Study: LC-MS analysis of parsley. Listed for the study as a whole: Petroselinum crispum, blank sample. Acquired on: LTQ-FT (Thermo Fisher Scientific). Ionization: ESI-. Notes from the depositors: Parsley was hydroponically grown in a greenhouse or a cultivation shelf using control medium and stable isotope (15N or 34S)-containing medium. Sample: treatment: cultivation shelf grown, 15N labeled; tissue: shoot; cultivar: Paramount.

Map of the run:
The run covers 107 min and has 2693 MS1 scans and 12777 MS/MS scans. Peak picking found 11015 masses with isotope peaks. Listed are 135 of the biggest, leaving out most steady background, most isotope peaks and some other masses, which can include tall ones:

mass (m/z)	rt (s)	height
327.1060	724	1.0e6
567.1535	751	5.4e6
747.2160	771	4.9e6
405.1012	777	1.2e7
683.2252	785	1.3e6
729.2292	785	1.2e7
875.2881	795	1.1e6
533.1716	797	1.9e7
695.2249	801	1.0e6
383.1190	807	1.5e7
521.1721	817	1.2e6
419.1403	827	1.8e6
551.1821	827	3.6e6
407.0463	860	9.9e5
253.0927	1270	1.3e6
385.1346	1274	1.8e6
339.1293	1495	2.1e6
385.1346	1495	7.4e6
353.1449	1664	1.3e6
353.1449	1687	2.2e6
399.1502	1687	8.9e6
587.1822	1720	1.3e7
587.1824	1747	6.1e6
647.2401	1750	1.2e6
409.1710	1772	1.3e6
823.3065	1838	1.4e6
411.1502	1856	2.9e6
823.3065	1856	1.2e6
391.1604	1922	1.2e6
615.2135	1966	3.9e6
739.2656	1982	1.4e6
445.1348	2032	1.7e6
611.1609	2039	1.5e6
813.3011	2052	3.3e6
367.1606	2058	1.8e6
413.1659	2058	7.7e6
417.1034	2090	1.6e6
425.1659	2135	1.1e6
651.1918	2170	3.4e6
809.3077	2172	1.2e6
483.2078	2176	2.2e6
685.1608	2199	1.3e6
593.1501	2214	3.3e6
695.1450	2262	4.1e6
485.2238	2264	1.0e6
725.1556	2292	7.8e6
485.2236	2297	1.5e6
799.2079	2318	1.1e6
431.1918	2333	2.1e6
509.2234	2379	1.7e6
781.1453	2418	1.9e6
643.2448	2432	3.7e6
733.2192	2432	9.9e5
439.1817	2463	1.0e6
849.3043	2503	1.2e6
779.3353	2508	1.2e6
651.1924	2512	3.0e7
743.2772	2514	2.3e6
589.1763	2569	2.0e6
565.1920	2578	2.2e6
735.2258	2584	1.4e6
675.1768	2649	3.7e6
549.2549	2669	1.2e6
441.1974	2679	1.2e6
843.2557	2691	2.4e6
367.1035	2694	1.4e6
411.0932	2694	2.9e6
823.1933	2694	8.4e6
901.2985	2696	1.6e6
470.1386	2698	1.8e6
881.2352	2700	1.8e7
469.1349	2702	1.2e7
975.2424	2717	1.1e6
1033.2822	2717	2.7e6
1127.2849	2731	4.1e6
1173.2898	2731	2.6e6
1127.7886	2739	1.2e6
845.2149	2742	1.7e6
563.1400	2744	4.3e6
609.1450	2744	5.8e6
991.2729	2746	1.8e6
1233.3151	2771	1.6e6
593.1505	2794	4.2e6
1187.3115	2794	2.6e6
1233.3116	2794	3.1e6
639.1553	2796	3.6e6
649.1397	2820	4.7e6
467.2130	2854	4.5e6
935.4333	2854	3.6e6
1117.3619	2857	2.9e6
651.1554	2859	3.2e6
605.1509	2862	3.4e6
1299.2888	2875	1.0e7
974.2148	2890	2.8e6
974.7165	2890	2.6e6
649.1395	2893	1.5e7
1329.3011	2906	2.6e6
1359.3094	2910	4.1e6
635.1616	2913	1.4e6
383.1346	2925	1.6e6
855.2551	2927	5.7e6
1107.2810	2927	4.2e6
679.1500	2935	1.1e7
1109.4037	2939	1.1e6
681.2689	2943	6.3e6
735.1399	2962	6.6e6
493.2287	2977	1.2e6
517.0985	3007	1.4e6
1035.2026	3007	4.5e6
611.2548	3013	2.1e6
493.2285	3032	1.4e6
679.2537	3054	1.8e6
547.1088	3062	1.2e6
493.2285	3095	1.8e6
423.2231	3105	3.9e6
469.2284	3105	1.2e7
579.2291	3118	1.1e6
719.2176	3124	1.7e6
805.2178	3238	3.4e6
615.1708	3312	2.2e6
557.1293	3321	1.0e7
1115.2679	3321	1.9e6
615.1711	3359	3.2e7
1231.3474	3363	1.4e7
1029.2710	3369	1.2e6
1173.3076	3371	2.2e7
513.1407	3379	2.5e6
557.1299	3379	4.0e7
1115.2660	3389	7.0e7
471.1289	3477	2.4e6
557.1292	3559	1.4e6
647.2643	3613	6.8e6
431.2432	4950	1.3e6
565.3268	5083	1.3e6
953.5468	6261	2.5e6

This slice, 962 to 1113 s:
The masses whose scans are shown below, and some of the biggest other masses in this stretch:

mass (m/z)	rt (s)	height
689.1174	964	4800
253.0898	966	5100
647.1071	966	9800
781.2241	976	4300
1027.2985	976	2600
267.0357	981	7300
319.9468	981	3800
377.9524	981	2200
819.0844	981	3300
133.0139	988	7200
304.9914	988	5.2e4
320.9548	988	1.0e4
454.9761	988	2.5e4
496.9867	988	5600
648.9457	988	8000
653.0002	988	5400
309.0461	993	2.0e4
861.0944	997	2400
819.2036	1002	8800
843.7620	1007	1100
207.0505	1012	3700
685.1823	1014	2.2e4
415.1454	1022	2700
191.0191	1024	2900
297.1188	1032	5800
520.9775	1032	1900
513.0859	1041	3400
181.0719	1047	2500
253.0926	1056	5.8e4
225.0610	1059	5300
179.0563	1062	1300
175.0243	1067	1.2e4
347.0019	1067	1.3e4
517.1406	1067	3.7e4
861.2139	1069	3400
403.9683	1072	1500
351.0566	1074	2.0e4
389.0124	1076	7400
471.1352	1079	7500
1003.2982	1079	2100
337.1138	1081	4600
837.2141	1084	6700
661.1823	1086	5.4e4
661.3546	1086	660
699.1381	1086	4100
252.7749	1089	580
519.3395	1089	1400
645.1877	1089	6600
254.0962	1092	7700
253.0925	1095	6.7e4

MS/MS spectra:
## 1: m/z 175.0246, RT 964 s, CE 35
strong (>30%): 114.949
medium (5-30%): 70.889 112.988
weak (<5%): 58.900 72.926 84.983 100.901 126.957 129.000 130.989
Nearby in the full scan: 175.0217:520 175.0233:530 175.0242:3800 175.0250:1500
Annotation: Ion formula probably C6H7O6-. Some main peaks are unassigned, so the spectrum may be mixed.

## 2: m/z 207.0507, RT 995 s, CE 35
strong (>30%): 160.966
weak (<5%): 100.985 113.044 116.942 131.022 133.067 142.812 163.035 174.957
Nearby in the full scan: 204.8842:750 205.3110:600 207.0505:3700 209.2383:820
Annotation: Ion formula probably C7H11O7-. Some main peaks are unassigned, so the spectrum may be mixed.

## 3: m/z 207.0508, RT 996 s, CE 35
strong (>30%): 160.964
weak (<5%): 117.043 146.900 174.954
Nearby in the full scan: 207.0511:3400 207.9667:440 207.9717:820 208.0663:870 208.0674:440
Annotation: Ion formula probably C7H11O7-. This ion alone may not settle the call. Some main peaks are unassigned, so the spectrum may be mixed.

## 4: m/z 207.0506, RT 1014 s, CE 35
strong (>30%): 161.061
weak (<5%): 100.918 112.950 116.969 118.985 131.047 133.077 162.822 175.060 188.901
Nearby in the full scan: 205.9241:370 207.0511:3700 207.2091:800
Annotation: Ion formula probably C7H11O7-. This ion alone may not settle the call. Some main peaks are unassigned, so the spectrum may be mixed.

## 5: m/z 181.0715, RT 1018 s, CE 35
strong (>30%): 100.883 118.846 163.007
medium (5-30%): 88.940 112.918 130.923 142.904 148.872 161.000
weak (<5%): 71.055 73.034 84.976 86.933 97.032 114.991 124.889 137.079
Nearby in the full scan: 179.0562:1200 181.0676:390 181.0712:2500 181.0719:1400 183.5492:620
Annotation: Ion formula probably C6H13O6-. Some main peaks are unassigned, so the spectrum may be mixed.

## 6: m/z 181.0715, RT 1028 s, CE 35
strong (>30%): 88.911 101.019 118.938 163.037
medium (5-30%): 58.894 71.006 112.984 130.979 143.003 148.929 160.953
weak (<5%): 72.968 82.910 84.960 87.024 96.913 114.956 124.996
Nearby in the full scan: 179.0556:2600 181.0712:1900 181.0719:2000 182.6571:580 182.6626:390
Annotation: Ion formula probably C6H13O6-. This scan alone may not settle the call. Some main peaks are unassigned, so the spectrum may be mixed.

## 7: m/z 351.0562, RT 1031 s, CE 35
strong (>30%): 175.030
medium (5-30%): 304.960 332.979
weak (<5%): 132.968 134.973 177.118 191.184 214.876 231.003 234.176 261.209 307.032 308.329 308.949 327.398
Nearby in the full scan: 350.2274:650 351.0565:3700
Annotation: Ion formula probably C12H15O12-. This ion alone may not settle the call. Some main peaks are unassigned, so the spectrum may be mixed.

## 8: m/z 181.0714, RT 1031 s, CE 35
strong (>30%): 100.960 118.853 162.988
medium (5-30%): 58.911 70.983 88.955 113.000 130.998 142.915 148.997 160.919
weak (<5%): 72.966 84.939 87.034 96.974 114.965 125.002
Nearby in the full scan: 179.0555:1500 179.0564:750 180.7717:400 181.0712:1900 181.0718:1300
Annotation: Composition C6H13O6-; not identified further. This scan alone may not settle the call. Some main peaks are unassigned, so the spectrum may be mixed.

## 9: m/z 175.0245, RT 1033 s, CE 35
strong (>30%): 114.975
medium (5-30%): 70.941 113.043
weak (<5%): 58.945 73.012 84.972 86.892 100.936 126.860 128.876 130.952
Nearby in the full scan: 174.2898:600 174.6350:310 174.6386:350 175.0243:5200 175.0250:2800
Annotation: Composition C6H7O6-; not identified further. This scan alone may not settle the call. Some main peaks are unassigned, so the spectrum may be mixed.

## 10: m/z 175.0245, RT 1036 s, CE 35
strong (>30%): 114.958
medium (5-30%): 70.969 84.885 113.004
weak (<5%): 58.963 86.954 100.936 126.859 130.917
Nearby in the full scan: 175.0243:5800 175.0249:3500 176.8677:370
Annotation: Composition C6H7O6-; not identified further. This scan alone may not settle the call. Some main peaks are unassigned, so the spectrum may be mixed.

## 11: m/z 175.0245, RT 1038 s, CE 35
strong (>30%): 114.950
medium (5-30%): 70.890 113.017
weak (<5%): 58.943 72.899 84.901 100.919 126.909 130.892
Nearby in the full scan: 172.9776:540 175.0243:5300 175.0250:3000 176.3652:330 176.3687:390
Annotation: Ion formula probably C6H7O6-. Some main peaks are unassigned, so the spectrum may be mixed.

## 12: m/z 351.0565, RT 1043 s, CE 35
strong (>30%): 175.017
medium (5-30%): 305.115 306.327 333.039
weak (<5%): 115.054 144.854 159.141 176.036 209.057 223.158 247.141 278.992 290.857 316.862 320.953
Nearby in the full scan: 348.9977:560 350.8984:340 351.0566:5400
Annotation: Ion formula probably C12H15O12-. This ion alone may not settle the call. Some main peaks are unassigned, so the spectrum may be mixed.

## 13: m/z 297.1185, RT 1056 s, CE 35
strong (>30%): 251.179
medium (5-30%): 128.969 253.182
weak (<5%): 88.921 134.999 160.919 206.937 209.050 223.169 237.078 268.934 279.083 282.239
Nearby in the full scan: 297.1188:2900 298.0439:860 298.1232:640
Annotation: Ion formula probably C11H21O9-. This scan alone may not settle the call. Some main peaks are unassigned, so the spectrum may be mixed.

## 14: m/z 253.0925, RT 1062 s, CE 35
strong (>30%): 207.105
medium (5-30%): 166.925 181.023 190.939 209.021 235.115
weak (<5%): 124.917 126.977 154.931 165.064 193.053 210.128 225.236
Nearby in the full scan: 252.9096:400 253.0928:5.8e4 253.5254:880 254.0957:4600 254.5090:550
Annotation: Ion formula probably C9H17O8-. This scan alone may not settle the call. Some main peaks are unassigned, so the spectrum may be mixed.

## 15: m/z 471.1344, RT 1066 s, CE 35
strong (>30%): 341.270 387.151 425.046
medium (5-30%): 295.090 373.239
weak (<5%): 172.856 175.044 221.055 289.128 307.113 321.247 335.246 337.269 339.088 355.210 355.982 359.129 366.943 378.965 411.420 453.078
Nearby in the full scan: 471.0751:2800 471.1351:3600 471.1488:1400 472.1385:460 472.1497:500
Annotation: Ion formula probably C17H27O15-. This ion alone may not settle the call. Some main peaks are unassigned, so the spectrum may be mixed. The spectrum may be mixed.

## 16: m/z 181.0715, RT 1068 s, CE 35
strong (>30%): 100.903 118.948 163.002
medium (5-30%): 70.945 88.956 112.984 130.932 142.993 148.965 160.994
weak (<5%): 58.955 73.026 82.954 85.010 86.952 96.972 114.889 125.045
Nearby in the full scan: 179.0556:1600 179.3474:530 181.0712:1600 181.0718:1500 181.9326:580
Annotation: Ion formula probably C6H13O6-. Some main peaks are unassigned, so the spectrum may be mixed.

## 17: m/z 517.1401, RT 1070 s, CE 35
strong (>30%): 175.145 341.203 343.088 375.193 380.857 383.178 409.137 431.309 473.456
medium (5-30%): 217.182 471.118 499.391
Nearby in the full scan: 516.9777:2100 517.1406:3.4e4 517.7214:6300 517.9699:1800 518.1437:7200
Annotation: Ion formula probably C18H29O17-. This scan alone may not settle the call. Some main peaks are unassigned, so the spectrum may be mixed.

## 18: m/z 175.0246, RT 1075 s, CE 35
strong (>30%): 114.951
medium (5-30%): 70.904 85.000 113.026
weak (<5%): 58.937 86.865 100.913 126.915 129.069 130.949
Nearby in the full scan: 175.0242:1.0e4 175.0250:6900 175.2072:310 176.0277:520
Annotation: Ion formula probably C6H7O6-. Some main peaks are unassigned, so the spectrum may be mixed.

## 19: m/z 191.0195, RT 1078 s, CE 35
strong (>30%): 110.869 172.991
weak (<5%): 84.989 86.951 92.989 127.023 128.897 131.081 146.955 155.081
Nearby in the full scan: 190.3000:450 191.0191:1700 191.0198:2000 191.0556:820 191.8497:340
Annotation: Ion formula probably C6H7O7-. Some main peaks are unassigned, so the spectrum may be mixed. The spectrum may be mixed.

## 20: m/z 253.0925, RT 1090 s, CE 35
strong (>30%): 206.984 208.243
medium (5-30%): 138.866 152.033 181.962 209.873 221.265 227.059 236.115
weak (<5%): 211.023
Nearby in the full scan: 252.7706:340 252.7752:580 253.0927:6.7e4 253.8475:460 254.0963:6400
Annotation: Ion formula probably C9H17O8-. Some main peaks are unassigned, so the spectrum may be mixed.

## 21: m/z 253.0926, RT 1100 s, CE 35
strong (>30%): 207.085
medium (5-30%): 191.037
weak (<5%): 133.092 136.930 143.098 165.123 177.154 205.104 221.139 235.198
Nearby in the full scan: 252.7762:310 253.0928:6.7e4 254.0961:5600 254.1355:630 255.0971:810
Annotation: Ion formula probably C9H17O8-.

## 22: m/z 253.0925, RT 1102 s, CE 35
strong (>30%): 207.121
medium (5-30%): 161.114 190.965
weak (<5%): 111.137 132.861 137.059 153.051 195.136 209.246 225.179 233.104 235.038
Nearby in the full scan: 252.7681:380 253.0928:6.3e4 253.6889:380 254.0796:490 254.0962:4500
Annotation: Ion formula probably C9H17O8-. Some main peaks are unassigned, so the spectrum may be mixed.

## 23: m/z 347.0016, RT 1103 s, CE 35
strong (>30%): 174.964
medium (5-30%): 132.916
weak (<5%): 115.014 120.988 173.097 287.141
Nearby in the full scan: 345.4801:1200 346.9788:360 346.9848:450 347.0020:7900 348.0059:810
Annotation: Likely inorganic or metal-containing ion. (p = 0.65)

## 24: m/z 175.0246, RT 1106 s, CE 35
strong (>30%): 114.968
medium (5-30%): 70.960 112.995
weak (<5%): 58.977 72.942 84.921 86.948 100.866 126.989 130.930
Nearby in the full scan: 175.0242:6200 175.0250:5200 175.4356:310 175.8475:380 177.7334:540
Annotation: Composition C6H7O6-; not identified further. This scan alone may not settle the call. Some main peaks are unassigned, so the spectrum may be mixed.

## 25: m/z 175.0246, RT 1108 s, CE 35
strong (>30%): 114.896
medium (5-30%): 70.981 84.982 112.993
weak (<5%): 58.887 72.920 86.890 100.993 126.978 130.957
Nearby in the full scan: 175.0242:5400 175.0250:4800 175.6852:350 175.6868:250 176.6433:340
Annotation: Composition C6H7O6-; not identified further. This scan alone may not settle the call. Some main peaks are unassigned, so the spectrum may be mixed. The spectrum may be mixed.

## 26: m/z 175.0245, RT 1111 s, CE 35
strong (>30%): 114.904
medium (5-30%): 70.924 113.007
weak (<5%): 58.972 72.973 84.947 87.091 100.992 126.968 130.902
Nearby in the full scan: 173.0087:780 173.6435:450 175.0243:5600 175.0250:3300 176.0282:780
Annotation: Ion formula probably C6H7O6-. Some main peaks are unassigned, so the spectrum may be mixed.

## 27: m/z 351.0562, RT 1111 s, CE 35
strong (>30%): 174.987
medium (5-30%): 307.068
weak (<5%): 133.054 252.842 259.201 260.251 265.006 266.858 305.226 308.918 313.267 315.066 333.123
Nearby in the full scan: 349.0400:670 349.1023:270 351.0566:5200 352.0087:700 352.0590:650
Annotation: Ion formula probably C12H15O12-. This ion alone may not settle the call.

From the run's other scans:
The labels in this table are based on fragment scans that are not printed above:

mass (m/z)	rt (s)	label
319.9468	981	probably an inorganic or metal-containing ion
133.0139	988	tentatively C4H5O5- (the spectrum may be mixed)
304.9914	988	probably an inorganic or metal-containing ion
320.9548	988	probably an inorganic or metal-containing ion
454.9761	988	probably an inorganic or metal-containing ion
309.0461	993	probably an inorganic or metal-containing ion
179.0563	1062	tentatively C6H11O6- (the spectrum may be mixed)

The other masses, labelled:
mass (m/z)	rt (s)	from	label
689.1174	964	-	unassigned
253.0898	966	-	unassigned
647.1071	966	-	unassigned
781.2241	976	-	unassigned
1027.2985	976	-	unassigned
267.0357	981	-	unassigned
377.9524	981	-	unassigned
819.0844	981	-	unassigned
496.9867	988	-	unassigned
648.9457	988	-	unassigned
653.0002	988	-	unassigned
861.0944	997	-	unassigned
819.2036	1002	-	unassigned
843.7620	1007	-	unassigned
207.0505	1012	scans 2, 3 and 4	tentatively C7H11O7- (the spectrum may be mixed)
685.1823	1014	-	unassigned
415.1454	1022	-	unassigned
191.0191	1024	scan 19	tentatively C6H7O7- (the spectrum may be mixed)
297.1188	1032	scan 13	tentatively C11H21O9- (the spectrum may be mixed)
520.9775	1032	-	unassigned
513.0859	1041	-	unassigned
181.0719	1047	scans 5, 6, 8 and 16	tentatively C6H13O6- (the spectrum may be mixed)
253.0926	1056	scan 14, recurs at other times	tentatively C9H17O8- (the spectrum may be mixed) (perhaps background, or a peak's tail)
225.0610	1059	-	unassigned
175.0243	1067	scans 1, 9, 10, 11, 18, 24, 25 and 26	tentatively C6H7O6- (the spectrum may be mixed)
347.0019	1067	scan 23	probably an inorganic or metal-containing ion
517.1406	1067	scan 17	tentatively C18H29O17- (the spectrum may be mixed)
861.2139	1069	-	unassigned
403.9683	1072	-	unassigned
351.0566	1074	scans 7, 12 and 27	tentatively C12H15O12- (the spectrum may be mixed)
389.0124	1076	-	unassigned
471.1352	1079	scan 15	tentatively C17H27O15- (the spectrum may be mixed)
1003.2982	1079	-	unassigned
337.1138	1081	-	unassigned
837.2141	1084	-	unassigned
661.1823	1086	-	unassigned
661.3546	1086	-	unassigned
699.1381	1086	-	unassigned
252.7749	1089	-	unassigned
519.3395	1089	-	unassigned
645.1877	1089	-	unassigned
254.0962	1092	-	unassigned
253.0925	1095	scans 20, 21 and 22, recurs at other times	tentatively C9H17O8- (the spectrum may be mixed) (perhaps background, or a peak's tail)